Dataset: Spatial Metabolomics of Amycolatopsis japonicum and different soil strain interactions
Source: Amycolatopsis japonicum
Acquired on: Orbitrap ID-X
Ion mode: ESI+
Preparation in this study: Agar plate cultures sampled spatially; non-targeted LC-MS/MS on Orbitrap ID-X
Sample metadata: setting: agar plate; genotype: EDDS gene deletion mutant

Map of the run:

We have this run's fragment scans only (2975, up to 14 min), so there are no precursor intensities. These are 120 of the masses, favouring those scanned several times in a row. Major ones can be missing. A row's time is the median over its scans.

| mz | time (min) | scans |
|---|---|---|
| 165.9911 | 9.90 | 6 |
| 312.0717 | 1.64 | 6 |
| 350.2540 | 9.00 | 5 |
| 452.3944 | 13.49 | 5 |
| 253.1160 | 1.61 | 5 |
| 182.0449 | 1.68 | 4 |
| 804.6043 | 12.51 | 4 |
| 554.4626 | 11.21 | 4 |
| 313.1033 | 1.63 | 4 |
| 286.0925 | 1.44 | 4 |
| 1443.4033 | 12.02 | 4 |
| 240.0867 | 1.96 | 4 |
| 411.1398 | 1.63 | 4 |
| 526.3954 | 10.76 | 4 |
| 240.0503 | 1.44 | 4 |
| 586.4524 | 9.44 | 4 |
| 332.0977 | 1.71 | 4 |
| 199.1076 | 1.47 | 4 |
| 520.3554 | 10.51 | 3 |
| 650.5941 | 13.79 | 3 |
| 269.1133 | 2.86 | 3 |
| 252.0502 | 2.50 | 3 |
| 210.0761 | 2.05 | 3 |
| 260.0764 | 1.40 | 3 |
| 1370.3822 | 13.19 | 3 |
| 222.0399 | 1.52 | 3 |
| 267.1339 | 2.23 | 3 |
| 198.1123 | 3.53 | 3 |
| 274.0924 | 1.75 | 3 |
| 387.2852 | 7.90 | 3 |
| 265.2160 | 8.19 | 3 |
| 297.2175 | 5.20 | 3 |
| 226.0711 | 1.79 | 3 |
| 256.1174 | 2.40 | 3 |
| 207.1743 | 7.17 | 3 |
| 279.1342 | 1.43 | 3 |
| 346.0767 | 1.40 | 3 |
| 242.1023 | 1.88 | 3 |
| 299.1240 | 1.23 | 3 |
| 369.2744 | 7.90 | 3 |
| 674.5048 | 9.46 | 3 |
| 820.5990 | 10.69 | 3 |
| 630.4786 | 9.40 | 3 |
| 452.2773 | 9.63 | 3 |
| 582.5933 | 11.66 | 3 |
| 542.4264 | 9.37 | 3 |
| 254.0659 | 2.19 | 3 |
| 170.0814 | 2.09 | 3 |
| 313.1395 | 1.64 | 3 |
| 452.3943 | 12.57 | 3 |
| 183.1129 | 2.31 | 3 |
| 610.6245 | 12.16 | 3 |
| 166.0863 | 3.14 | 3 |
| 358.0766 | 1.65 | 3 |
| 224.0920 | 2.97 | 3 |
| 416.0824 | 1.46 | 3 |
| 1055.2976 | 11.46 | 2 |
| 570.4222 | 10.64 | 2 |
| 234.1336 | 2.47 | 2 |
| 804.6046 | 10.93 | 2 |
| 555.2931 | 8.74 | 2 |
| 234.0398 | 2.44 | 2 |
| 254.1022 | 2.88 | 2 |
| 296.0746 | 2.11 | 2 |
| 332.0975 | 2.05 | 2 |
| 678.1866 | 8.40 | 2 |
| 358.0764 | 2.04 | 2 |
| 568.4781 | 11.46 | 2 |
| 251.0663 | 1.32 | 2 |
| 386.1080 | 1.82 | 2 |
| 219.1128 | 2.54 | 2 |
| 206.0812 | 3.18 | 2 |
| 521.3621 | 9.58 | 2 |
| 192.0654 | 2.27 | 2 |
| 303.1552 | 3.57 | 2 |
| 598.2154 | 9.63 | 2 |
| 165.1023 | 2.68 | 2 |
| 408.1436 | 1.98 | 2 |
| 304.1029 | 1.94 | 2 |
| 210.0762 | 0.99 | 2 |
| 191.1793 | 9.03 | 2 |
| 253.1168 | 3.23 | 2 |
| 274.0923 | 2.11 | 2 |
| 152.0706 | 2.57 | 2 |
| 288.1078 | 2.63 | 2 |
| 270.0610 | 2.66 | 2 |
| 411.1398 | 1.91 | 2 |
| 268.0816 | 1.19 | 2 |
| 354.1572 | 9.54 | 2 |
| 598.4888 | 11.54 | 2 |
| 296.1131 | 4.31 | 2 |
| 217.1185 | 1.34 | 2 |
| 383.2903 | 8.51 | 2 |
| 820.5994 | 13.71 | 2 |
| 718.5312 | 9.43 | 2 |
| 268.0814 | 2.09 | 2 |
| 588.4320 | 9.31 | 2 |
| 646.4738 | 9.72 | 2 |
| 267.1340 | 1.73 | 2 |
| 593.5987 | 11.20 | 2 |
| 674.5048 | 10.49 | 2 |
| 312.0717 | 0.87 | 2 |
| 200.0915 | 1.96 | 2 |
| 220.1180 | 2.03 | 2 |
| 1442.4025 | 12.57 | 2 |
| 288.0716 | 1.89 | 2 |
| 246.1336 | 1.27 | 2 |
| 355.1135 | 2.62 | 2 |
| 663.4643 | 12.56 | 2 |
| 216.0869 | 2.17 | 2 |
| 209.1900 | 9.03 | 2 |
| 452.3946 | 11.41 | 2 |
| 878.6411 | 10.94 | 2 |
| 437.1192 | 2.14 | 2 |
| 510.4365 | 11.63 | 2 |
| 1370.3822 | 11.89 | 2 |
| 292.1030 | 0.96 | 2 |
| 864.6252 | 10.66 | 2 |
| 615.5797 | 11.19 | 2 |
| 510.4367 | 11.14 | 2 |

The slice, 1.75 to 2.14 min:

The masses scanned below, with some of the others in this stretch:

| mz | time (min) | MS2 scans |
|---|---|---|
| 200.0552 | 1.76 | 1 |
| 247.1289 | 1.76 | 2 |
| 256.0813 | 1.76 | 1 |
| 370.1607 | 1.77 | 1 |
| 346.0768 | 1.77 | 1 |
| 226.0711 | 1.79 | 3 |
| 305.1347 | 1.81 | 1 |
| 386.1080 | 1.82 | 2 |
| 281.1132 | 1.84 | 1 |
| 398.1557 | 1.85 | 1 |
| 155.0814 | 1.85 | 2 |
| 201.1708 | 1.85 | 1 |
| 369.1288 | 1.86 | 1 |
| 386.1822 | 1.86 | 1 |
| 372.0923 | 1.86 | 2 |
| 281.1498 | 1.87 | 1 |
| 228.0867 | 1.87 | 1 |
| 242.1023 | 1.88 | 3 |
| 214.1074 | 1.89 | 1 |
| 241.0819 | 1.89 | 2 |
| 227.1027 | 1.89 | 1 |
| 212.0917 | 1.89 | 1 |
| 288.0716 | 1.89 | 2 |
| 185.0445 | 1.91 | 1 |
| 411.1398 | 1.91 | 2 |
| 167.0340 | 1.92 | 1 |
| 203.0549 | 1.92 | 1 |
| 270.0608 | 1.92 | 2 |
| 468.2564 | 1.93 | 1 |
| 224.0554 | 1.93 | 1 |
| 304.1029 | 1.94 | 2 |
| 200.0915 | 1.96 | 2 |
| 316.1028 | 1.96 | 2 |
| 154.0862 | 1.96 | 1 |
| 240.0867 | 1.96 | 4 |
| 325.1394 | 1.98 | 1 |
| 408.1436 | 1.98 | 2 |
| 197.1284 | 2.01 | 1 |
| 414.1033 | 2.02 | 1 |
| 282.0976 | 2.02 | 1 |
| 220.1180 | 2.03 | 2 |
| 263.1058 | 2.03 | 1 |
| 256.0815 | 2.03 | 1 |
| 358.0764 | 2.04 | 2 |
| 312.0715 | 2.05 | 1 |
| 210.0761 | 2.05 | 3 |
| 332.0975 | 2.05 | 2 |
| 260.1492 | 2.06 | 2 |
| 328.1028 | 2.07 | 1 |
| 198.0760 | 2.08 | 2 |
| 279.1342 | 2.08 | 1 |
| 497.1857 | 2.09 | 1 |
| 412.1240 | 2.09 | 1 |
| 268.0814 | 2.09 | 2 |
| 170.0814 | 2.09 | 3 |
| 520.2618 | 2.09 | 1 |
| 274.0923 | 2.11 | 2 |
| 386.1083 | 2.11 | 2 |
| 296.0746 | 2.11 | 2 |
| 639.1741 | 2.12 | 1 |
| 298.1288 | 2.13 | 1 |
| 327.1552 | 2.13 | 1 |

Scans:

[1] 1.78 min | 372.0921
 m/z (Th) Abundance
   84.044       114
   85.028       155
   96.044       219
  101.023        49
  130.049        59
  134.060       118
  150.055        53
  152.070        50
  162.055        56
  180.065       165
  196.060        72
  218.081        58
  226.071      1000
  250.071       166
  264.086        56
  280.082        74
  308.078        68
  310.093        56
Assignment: Best ion formula, uncertain: C15H18NO10+. Another ion of the same compound would help confirm this. Estimated probability 0.61.
Annotated peaks: 280.082: C13H14NO6+ (loss of C2H4O4) | 264.086: C13H14NO5+ (loss of C2H4O5) | 250.071: C12H12NO5+ (loss of C3H6O5) | 226.071: C10H12NO5+ (loss of C5H6O5) | 218.081: C12H12NO3+ (loss of C3H6O7) | 196.060: C9H10NO4+ (loss of C6H8O6) | 180.065: C9H10NO3+ (loss of C6H8O7) | 162.055: C9H8NO2+ | 152.070: C8H10NO2+ | 150.055: C8H8NO2+ | 134.060: C8H8NO+ | 130.049: C5H8NO3+ | 101.023: C4H5O3+ | 96.044: C5H6NO+ | 85.028: C4H5O2+ | 84.044: C4H6NO+

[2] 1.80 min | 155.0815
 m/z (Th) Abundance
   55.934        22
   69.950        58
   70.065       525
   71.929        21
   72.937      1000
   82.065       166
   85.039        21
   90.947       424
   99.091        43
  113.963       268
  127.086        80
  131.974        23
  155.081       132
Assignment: Best ion formula, uncertain: C7H11N2O2+. Some main peaks are unassigned, so the spectrum may be mixed.

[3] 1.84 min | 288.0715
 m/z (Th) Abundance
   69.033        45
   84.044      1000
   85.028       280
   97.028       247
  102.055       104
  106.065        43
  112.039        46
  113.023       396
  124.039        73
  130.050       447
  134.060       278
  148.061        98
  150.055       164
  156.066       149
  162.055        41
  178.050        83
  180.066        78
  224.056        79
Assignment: Best ion formula, uncertain: C11H14NO8+. Estimated probability 0.81.
Annotated peaks: 224.056: C10H10NO5+ (loss of CH2O2 + H2O) | 180.066: C9H10NO3+ (loss of C2H4O5) | 178.050: C9H8NO3+ (loss of C2H6O5) | 162.055: C9H8NO2+ (loss of C2H6O6) | 156.066: C7H10NO3+ (loss of C4H4O5) | 150.055: C8H8NO2+ (loss of C3H6O6) | 148.061: C5H10NO4+ (loss of C6H4O4) | 134.060: C8H8NO+ (loss of C3H6O7) | 130.050: C5H8NO3+ (loss of C6H6O5) | 124.039: C6H6NO2+ (loss of C5H8O6) | 113.023: C5H5O3+ (loss of C6H9NO5) | 112.039: C5H6NO2+ (loss of C6H8O6) | 106.065: C7H8N+ (loss of C4H6O8) | 102.055: C4H8NO2+ (loss of C7H6O6) | 97.028: C5H5O2+ (loss of C6H9NO6) | 85.028: C4H5O2+ | 84.044: C4H6NO+ | 69.033: C4H5O+

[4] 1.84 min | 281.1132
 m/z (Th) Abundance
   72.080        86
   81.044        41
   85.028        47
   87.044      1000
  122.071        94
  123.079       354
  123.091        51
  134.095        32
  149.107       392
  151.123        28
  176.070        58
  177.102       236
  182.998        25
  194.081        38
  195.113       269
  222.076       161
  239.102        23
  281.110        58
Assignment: Best ion formula, uncertain: C13H17N2O5+. Another ion of the same compound would help confirm this. Estimated probability 0.67.
Annotated peaks: 281.110: precursor | 222.076: C11H12NO4+ (loss of C2H5NO) | 195.113: C10H15N2O2+ (loss of C3H2O3) | 177.102: C10H13N2O+ (loss of C3H4O4) | 176.070: C10H10NO2+ (loss of C3H7NO3) | 149.107: C9H13N2+ (loss of C4H4O5) | 123.091: C7H11N2+ (loss of C6H6O5) | 87.044: C4H7O2+ (loss of C9H10N2O3) | 85.028: C4H5O2+ (loss of C9H12N2O3) | 81.044: C4H5N2+ | 72.080: C4H10N+

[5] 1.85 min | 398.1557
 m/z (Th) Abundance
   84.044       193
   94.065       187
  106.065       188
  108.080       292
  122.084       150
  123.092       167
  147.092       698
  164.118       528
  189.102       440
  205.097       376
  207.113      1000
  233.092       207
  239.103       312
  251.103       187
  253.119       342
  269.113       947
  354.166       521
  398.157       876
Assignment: C17H24N3O8+; most likely C17H23N3O8 as [M+H]+. No structure assigned. This scan alone may not settle the call. Estimated probability 0.72.
Annotated peaks: 398.157: precursor | 354.166: C16H24N3O6+ (loss of CO2) | 269.113: C12H17N2O5+ (loss of C5H7NO3) | 253.119: C12H17N2O4+ (loss of C5H7NO4) | 251.103: C12H15N2O4+ (loss of C5H9NO4) | 233.092: C12H13N2O3+ (loss of C5H11NO5) | 207.113: C11H15N2O2+ (loss of C6H9NO6) | 205.097: C11H13N2O2+ (loss of C6H11NO6) | 189.102: C11H13N2O+ | 164.118: C9H14N3+ | 147.092: C9H11N2+ | 123.092: C7H11N2+ | 122.084: C7H10N2+• | 108.080: C7H10N+ | 106.065: C7H8N+ | 94.065: C6H8N+ | 84.044: C4H6NO+

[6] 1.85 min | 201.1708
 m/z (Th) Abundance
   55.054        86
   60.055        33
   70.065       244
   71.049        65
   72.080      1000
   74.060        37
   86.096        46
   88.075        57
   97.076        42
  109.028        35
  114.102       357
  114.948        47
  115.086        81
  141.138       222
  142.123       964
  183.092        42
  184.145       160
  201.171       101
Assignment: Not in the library, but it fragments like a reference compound (CCCCCCC(=O)NCCCCN=C(N)N) offset by -42.0470 = -C3H6. (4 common, 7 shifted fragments) Formula C9H20N4O, [M+H]+. The link is tentative.
Annotated peaks: 201.171: precursor | 184.145: C9H18N3O+ (loss of NH3) | 142.123: C8H16NO+ (loss of CH5N3) | 141.138: C8H17N2+ (loss of CH4N2O) | 115.086: C5H11N2O+ (loss of C4H10N2) | 114.102: C5H12N3+ (loss of C4H9NO) | 97.076: C5H9N2+ (loss of C4H12N2O) | 88.075: C4H10NO+ (loss of C5H11N3) | 72.080: C4H10N+ (loss of C5H11N3O) | 71.049: C4H7O+ (loss of C5H14N4)

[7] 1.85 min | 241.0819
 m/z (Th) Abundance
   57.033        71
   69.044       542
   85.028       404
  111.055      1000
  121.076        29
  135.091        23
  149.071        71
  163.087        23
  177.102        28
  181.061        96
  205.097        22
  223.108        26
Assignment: Composition C10H13N2O5+; not identified further. Estimated probability 0.99.
Annotated peaks: 181.061: C8H9N2O3+ (loss of C2H4O2) | 149.071: C8H9N2O+ (loss of C2H4O4) | 111.055: C5H7N2O+ (loss of C5H6O4) | 85.028: C4H5O2+ (loss of C6H8N2O3) | 69.044: C3H5N2+ (loss of C7H8O5) | 57.033: C3H5O+ (loss of C7H8N2O4)

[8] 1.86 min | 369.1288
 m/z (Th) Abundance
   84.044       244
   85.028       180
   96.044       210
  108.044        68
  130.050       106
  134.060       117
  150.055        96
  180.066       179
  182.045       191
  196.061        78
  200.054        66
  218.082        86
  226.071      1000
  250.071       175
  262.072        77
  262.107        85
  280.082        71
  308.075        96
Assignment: Small ions: 130.050 C5H8NO3+, 108.044 C6H6NO+, 96.044 C5H6NO+, 85.028 C4H5O2+, 84.044 C4H6NO+. Possible markers: 84.044 (glutamate or glutamine fragment).

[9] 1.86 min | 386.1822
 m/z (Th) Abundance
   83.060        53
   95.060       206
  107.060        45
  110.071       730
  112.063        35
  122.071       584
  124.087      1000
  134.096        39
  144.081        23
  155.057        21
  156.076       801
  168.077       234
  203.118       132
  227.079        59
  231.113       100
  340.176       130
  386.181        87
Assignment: Best ion formula, uncertain: C19H24N5O4+. Estimated probability 0.83.
Annotated peaks: 386.181: precursor | 340.176: C18H22N5O2+ (loss of CH2O2) | 231.113: C13H15N2O2+ (loss of C6H9N3O2) | 203.118: C12H15N2O+ (loss of C7H9N3O3) | 168.077: C7H10N3O2+ | 156.076: C6H10N3O2+ | 124.087: C6H10N3+ | 122.071: C6H8N3+ | 110.071: C5H8N3+ | 107.060: C6H7N2+ | 95.060: C5H7N2+ | 83.060: C4H7N2+

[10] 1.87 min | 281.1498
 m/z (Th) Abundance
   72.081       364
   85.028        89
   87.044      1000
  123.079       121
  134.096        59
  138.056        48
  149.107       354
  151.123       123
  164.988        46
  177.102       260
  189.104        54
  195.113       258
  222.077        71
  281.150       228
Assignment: Tentatively Val-Tyr, CC(C)C(N)C(=O)NC(Cc1ccc(O)cc1)C(=O)O or a related isomer (C14H20N2O4, [M+H]+). This scan alone may not settle the call. Estimated probability 0.51.
Annotated peaks: 281.150: precursor | 195.113: C10H15N2O2+ (loss of C4H6O2) | 177.102: C10H13N2O+ (loss of C4H8O3) | 151.123: C9H15N2+ (loss of C5H6O4) | 149.107: C9H13N2+ (loss of C5H8O4) | 138.056: C7H8NO2+ (loss of C7H13NO2) | 134.096: C9H12N+ (loss of C5H9NO4) | 87.044: C4H7O2+ (loss of C10H14N2O2) | 85.028: C4H5O2+ (loss of C10H16N2O2) | 72.081: C4H10N+

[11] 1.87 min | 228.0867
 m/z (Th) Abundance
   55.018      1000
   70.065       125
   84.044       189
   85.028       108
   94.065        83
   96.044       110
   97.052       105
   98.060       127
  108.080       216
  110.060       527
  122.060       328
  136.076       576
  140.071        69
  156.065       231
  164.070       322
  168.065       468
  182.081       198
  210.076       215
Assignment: Composition C10H14NO5+; not identified further. Estimated probability 1.00.
Annotated peaks: 210.076: C10H12NO4+ (loss of H2O) | 182.081: C9H12NO3+ (loss of CH2O2) | 168.065: C8H10NO3+ (loss of C2H4O2) | 164.070: C9H10NO2+ (loss of CH2O2 + H2O) | 156.065: C7H10NO3+ (loss of C3H4O2) | 140.071: C7H10NO2+ (loss of C3H4O3) | 136.076: C8H10NO+ (loss of C2H4O4) | 122.060: C7H8NO+ (loss of C3H6O4) | 110.060: C6H8NO+ (loss of C4H6O4) | 108.080: C7H10N+ (loss of C3H4O5) | 98.060: C5H8NO+ (loss of C5H6O4) | 96.044: C5H6NO+ (loss of C5H8O4) | 94.065: C6H8N+ (loss of C4H6O5) | 85.028: C4H5O2+ (loss of C6H9NO3) | 84.044: C4H6NO+ (loss of C6H8O4) | 70.065: C4H8N+ (loss of C6H6O5) | 55.018: C3H3O+ (loss of C7H11NO4)

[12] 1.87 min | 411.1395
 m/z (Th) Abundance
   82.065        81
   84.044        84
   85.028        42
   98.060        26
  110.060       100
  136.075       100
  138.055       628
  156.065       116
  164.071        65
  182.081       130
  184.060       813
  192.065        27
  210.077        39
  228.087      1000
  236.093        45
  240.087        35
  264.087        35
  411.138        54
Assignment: Candidate ion formulas, none certain: C18H23N2O9+, score 0.68. The first would be C18H22N2O9 as [M+H]+. Under C18H23N2O9+: peaks explained: 228.087 C10H14NO5+, 184.060 C8H10NO4+, 182.081 C9H12NO3+, 164.071 C9H10NO2+, 156.065 C7H10NO3+, 138.055 C7H8NO2+, 136.075 C8H10NO+, 110.060 C6H8NO+, 85.028 C4H5O2+, 84.044 C4H6NO+, 82.065 C5H8N+.

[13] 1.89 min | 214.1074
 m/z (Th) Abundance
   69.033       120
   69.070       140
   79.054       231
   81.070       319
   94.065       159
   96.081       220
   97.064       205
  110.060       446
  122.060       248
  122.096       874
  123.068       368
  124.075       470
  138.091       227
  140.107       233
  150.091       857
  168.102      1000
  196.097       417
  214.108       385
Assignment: C10H16NO4+; most likely C10H15NO4 as [M+H]+. No structure assigned. Estimated probability 0.88.
Annotated peaks: 214.108: precursor | 196.097: C10H14NO3+ (loss of H2O) | 168.102: C9H14NO2+ (loss of CH2O2) | 150.091: C9H12NO+ (loss of CH2O2 + H2O) | 140.107: C8H14NO+ (loss of C2H2O3) | 138.091: C8H12NO+ (loss of C2H4O3) | 124.075: C7H10NO+ (loss of C3H6O3) | 123.068: C7H9NO+• | 122.096: C8H12N+ (loss of C2H4O4) | 122.060: C7H8NO+ (loss of C3H8O3) | 110.060: C6H8NO+ (loss of C4H8O3) | 97.064: C6H9O+ (loss of C4H7NO3) | 96.081: C6H10N+ (loss of C4H6O4) | 94.065: C6H8N+ (loss of C4H8O4) | 81.070: C6H9+ (loss of C4H7NO4) | 79.054: C6H7+ (loss of C4H9NO4) | 69.070: C5H9+ (loss of C5H7NO4) | 69.033: C4H5O+ (loss of C6H11NO3)

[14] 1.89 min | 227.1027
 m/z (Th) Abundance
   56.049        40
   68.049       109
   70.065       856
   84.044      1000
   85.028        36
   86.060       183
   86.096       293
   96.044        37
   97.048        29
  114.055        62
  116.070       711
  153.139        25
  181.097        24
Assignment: Tentative: PyroGlu-Pro (C10H14N2O4, [M+H]+), C1CCC(C(=O)O)N1C(=O)C1CCC(=O)N1, or a close isomer.
Annotated peaks: 181.097: C9H13N2O2+ (loss of CH2O2) | 116.070: C5H10NO2+ (loss of C5H5NO2) | 84.044: C4H6NO+ (loss of C6H9NO3) | 70.065: C4H8N+ (loss of C6H7NO4) | 56.049: C3H6N+ (loss of C7H9NO4)

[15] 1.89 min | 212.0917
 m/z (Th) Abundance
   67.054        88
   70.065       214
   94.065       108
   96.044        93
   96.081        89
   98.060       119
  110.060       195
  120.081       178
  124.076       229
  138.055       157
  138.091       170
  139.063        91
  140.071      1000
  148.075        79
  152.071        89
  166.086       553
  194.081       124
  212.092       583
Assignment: Composition C10H14NO4+; not identified further. Estimated probability 1.00.
Annotated peaks: 212.092: precursor | 194.081: C10H12NO3+ (loss of H2O) | 166.086: C9H12NO2+ (loss of CH2O2) | 152.071: C8H10NO2+ (loss of C2H4O2) | 148.075: C9H10NO+ (loss of CH2O2 + H2O) | 140.071: C7H10NO2+ (loss of C3H4O2) | 138.091: C8H12NO+ (loss of C2H2O3) | 138.055: C7H8NO2+ (loss of C3H6O2) | 124.076: C7H10NO+ (loss of C3H4O3) | 120.081: C8H10N+ (loss of C2H4O4) | 110.060: C6H8NO+ (loss of C4H6O3) | 98.060: C5H8NO+ (loss of C5H6O3) | 96.081: C6H10N+ (loss of C4H4O4) | 96.044: C5H6NO+ (loss of C5H8O3) | 94.065: C6H8N+ (loss of C4H6O4) | 70.065: C4H8N+ (loss of C6H6O4) | 67.054: C5H7+ (loss of C5H7NO4)

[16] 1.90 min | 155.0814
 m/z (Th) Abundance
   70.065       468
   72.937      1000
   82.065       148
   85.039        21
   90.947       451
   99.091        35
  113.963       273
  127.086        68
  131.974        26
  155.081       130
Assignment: Best ion formula, uncertain: C7H11N2O2+. Some main peaks are unassigned, so the spectrum may be mixed.

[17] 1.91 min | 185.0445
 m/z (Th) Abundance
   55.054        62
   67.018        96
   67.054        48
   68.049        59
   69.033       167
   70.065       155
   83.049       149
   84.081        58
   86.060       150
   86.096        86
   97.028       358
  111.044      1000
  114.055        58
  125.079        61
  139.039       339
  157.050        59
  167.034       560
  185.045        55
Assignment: Level 4: C8H9O5+.
Annotated peaks: 185.045: precursor | 167.034: C8H7O4+ (loss of H2O) | 157.050: C7H9O4+ (loss of CO) | 139.039: C7H7O3+ (loss of CH2O2) | 111.044: C6H7O2+ (loss of C2H2O3) | 97.028: C5H5O2+ (loss of C3H4O3) | 83.049: C5H7O+ (loss of C3H2O4) | 69.033: C4H5O+ (loss of C4H4O4) | 67.054: C5H7+ (loss of C3H2O5) | 67.018: C4H3O+ (loss of C4H6O4) | 55.054: C4H7+ (loss of C4H2O5)

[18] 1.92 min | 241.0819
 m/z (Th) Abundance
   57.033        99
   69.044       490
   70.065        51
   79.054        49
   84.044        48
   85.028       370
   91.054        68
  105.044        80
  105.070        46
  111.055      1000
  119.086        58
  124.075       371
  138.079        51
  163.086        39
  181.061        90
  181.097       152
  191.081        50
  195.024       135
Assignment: Composition C10H13N2O5+; not identified further. Estimated probability 0.99.
Annotated peaks: 181.061: C8H9N2O3+ (loss of C2H4O2) | 124.075: C7H10NO+ (loss of C3H3NO4) | 119.086: C9H11+ (loss of CH2N2O5) | 111.055: C5H7N2O+ (loss of C5H6O4) | 105.070: C8H9+ (loss of C2H4N2O5) | 105.044: C6H5N2+ (loss of C4H8O5) | 91.054: C7H7+ (loss of C3H6N2O5) | 85.028: C4H5O2+ (loss of C6H8N2O3) | 84.044: C4H6NO+ (loss of C6H7NO4) | 79.054: C6H7+ (loss of C4H6N2O5) | 70.065: C4H8N+ (loss of C6H5NO5) | 69.044: C3H5N2+ (loss of C7H8O5) | 57.033: C3H5O+ (loss of C7H8N2O4)

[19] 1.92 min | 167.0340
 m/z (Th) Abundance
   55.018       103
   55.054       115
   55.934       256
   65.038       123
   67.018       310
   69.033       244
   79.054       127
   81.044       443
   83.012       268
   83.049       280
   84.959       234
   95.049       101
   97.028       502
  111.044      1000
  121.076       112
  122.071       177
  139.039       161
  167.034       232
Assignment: Composition C8H7O4+; not identified further. Estimated probability 1.00.
Annotated peaks: 167.034: precursor | 139.039: C7H7O3+ (loss of CO) | 111.044: C6H7O2+ (loss of C2O2) | 97.028: C5H5O2+ (loss of C3H2O2) | 95.049: C6H7O+ (loss of C2O3) | 83.049: C5H7O+ (loss of C3O3) | 83.012: C4H3O2+ (loss of C4H4O2) | 79.054: C6H7+ (loss of C2O4) | 69.033: C4H5O+ (loss of C4H2O3) | 67.018: C4H3O+ (loss of C4H4O3) | 65.038: C5H5+ (loss of C3H2O4) | 55.018: C3H3O+ (loss of C5H4O3)

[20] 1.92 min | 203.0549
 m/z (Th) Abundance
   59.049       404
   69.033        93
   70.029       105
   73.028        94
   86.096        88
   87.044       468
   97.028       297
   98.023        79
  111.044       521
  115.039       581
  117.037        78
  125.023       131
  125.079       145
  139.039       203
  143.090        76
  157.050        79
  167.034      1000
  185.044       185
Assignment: Composition C8H11O6+; not identified further. Estimated probability 0.99.
Annotated peaks: 185.044: C8H9O5+ (loss of H2O) | 167.034: C8H7O4+ (loss of 2 H2O) | 157.050: C7H9O4+ (loss of CH2O2) | 139.039: C7H7O3+ (loss of CH2O2 + H2O) | 125.023: C6H5O3+ (loss of C2H6O3) | 115.039: C5H7O3+ (loss of C3H4O3) | 111.044: C6H7O2+ (loss of C2H4O4) | 97.028: C5H5O2+ (loss of C3H6O4) | 87.044: C4H7O2+ (loss of C4H4O4) | 73.028: C3H5O2+ (loss of C5H6O4) | 69.033: C4H5O+ (loss of C4H6O5) | 59.049: C3H7O+ (loss of C5H4O5)

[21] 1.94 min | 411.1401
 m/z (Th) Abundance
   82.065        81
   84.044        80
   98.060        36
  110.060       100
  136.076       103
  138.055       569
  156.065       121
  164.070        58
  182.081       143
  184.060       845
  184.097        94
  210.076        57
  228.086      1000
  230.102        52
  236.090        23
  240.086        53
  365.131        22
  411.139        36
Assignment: Best formula C18H22N2O9 as [M+H]+; not identified further.
Annotated peaks: 411.139: precursor | 240.086: C11H14NO5+ (loss of C7H9NO4) | 230.102: C10H16NO5+ (loss of C8H7NO4) | 228.086: C10H14NO5+ (loss of C8H9NO4) | 210.076: C10H12NO4+ | 184.097: C9H14NO3+ | 184.060: C8H10NO4+ | 182.081: C9H12NO3+ | 164.070: C9H10NO2+ | 156.065: C7H10NO3+ | 138.055: C7H8NO2+ | 136.076: C8H10NO+ | 110.060: C6H8NO+ | 84.044: C4H6NO+ | 82.065: C5H8N+

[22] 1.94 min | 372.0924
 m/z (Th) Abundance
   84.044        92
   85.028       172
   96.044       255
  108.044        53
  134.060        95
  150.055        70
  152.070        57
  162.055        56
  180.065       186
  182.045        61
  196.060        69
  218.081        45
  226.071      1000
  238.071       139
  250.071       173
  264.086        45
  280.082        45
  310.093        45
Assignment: Best ion formula, uncertain: C15H18NO10+. Another ion of the same compound would help confirm this. Estimated probability 0.57.
Annotated peaks: 264.086: C13H14NO5+ (loss of C2H4O5) | 250.071: C12H12NO5+ (loss of C3H6O5) | 238.071: C11H12NO5+ (loss of C4H6O5) | 226.071: C10H12NO5+ (loss of C5H6O5) | 218.081: C12H12NO3+ (loss of C3H6O7) | 196.060: C9H10NO4+ (loss of C6H8O6) | 182.045: C8H8NO4+ (loss of C7H10O6) | 180.065: C9H10NO3+ (loss of C6H8O7) | 162.055: C9H8NO2+ | 152.070: C8H10NO2+ | 150.055: C8H8NO2+ | 134.060: C8H8NO+ | 108.044: C6H6NO+ | 96.044: C5H6NO+ | 85.028: C4H5O2+ | 84.044: C4H6NO+

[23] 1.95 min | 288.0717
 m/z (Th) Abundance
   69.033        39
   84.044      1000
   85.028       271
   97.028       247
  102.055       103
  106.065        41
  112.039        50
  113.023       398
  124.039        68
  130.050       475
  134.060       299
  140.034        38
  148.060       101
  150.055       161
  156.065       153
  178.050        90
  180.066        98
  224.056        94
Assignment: Best ion formula, uncertain: C11H14NO8+. Estimated probability 0.81.
Annotated peaks: 224.056: C10H10NO5+ (loss of CH2O2 + H2O) | 180.066: C9H10NO3+ (loss of C2H4O5) | 178.050: C9H8NO3+ (loss of C2H6O5) | 156.065: C7H10NO3+ (loss of C4H4O5) | 150.055: C8H8NO2+ (loss of C3H6O6) | 148.060: C5H10NO4+ (loss of C6H4O4) | 134.060: C8H8NO+ (loss of C3H6O7) | 130.050: C5H8NO3+ (loss of C6H6O5) | 124.039: C6H6NO2+ (loss of C5H8O6) | 113.023: C5H5O3+ (loss of C6H9NO5) | 112.039: C5H6NO2+ (loss of C6H8O6) | 106.065: C7H8N+ (loss of C4H6O8) | 102.055: C4H8NO2+ (loss of C7H6O6) | 97.028: C5H5O2+ (loss of C6H9NO6) | 85.028: C4H5O2+ | 84.044: C4H6NO+

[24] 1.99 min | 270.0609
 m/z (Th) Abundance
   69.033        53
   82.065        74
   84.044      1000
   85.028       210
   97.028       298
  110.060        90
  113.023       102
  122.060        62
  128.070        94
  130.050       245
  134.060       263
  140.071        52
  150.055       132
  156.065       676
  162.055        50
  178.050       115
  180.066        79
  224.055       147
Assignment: Composition C11H12NO7+; not identified further. Estimated probability 0.99.
Annotated peaks: 224.055: C10H10NO5+ (loss of CH2O2) | 180.066: C9H10NO3+ (loss of C2H2O4) | 178.050: C9H8NO3+ (loss of C2H4O4) | 162.055: C9H8NO2+ (loss of C2H4O5) | 156.065: C7H10NO3+ (loss of C4H2O4) | 150.055: C8H8NO2+ (loss of C3H4O5) | 140.071: C7H10NO2+ (loss of C4H2O5) | 134.060: C8H8NO+ (loss of C3H4O6) | 130.050: C5H8NO3+ (loss of C6H4O4) | 122.060: C7H8NO+ (loss of C4H4O6) | 113.023: C5H5O3+ (loss of C6H7NO4) | 110.060: C6H8NO+ (loss of C5H4O6) | 97.028: C5H5O2+ (loss of C6H7NO5) | 85.028: C4H5O2+ (loss of C7H7NO5) | 84.044: C4H6NO+ (loss of C7H6O6) | 82.065: C5H8N+ (loss of C6H4O7) | 69.033: C4H5O+

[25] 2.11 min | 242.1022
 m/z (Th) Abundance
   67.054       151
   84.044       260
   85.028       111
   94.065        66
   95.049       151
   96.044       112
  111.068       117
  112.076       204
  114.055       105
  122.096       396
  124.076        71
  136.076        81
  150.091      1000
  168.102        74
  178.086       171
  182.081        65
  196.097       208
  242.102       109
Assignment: Composition C11H16NO5+; not identified further. Estimated probability 0.99.
Annotated peaks: 242.102: precursor | 196.097: C10H14NO3+ (loss of CH2O2) | 182.081: C9H12NO3+ (loss of C2H4O2) | 178.086: C10H12NO2+ (loss of CH2O2 + H2O) | 168.102: C9H14NO2+ (loss of C2H2O3) | 150.091: C9H12NO+ (loss of C2H4O4) | 136.076: C8H10NO+ (loss of C3H6O4) | 124.076: C7H10NO+ (loss of C4H6O4) | 122.096: C8H12N+ (loss of C3H4O5) | 114.055: C5H8NO2+ (loss of C6H8O3) | 112.076: C6H10NO+ (loss of C5H6O4) | 96.044: C5H6NO+ (loss of C6H10O4) | 95.049: C6H7O+ (loss of C5H9NO4) | 94.065: C6H8N+ (loss of C5H8O5) | 85.028: C4H5O2+ (loss of C7H11NO3) | 84.044: C4H6NO+ (loss of C7H10O4) | 67.054: C5H7+ (loss of C6H9NO5)

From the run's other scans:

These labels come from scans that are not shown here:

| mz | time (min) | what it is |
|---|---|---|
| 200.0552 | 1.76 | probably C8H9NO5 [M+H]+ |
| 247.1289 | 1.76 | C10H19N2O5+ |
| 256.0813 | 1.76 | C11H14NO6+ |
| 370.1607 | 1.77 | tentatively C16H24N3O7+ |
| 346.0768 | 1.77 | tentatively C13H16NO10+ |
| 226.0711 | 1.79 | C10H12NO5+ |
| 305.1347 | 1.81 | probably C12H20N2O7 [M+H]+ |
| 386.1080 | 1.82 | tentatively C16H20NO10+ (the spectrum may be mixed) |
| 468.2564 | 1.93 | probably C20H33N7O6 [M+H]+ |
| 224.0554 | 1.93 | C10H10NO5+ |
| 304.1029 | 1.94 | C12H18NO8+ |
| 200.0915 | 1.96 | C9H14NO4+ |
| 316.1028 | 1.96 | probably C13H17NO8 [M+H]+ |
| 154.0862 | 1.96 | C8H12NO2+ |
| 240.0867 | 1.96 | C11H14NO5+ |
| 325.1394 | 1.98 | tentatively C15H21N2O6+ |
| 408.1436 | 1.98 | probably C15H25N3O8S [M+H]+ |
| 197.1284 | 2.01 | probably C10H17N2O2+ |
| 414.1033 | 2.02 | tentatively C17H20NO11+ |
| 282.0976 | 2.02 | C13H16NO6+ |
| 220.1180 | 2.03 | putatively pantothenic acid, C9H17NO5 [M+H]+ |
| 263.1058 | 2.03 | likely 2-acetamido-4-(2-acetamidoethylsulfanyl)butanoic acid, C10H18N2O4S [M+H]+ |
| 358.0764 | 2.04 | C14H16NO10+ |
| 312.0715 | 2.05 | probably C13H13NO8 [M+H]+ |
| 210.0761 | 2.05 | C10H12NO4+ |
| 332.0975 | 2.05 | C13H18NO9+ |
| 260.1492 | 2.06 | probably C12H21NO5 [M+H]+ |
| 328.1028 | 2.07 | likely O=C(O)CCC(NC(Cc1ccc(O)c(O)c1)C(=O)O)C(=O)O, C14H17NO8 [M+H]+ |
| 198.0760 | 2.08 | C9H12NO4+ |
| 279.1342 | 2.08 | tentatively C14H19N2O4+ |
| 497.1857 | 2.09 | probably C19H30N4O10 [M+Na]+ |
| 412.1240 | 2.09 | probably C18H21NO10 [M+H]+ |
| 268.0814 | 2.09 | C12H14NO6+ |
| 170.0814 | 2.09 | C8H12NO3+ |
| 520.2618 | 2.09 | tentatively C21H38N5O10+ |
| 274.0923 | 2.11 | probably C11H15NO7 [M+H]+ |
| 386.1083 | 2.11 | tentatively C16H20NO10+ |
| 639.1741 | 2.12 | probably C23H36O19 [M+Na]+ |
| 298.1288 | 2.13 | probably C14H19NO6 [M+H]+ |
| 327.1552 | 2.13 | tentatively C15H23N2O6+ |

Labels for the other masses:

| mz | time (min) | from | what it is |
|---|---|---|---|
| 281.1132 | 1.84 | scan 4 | tentatively C13H17N2O5+ |
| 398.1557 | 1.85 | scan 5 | probably C17H23N3O8 [M+H]+ |
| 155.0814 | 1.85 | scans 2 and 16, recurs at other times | tentatively C7H11N2O2+ (the spectrum may be mixed) (perhaps background, or a peak's tail) |
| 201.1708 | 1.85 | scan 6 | probably C9H20N4O [M+H]+ |
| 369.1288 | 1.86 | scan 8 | unknown |
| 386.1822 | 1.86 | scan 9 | tentatively C19H24N5O4+ |
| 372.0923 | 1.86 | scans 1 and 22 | tentatively C15H18NO10+ |
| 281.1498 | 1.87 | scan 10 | tentatively Val-Tyr or an isomer, C14H20N2O4 [M+H]+ |
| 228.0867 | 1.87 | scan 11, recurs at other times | C10H14NO5+ (perhaps background, or a peak's tail) |
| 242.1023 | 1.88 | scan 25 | C11H16NO5+ |
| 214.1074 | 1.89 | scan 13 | probably C10H15NO4 [M+H]+ |
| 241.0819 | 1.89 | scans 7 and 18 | C10H13N2O5+ |
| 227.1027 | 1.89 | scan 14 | tentatively PyroGlu-Pro or an isomer, C10H14N2O4 [M+H]+ |
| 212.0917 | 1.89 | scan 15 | C10H14NO4+ |
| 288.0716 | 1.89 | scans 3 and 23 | tentatively C11H14NO8+ |
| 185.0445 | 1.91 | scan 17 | C8H9O5+ |
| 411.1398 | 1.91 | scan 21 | probably C18H22N2O9 [M+H]+ |
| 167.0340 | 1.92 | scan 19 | C8H7O4+ |
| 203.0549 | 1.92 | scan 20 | C8H11O6+ |
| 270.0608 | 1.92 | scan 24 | C11H12NO7+ |
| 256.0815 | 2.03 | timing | probably [M+H-H2O]+ of the molecule that gives 274.0923 (C11H15NO7) |
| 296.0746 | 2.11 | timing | probably [M+Na]+ of the molecule that gives 274.0923 (C11H15NO7) |

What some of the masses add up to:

- At 2.11 min, 3 masses probably come from one molecule, C11H15NO7: 274.0923 [M+H]+, 296.0746 [M+Na]+ and 256.0815 [M+H-H2O]+.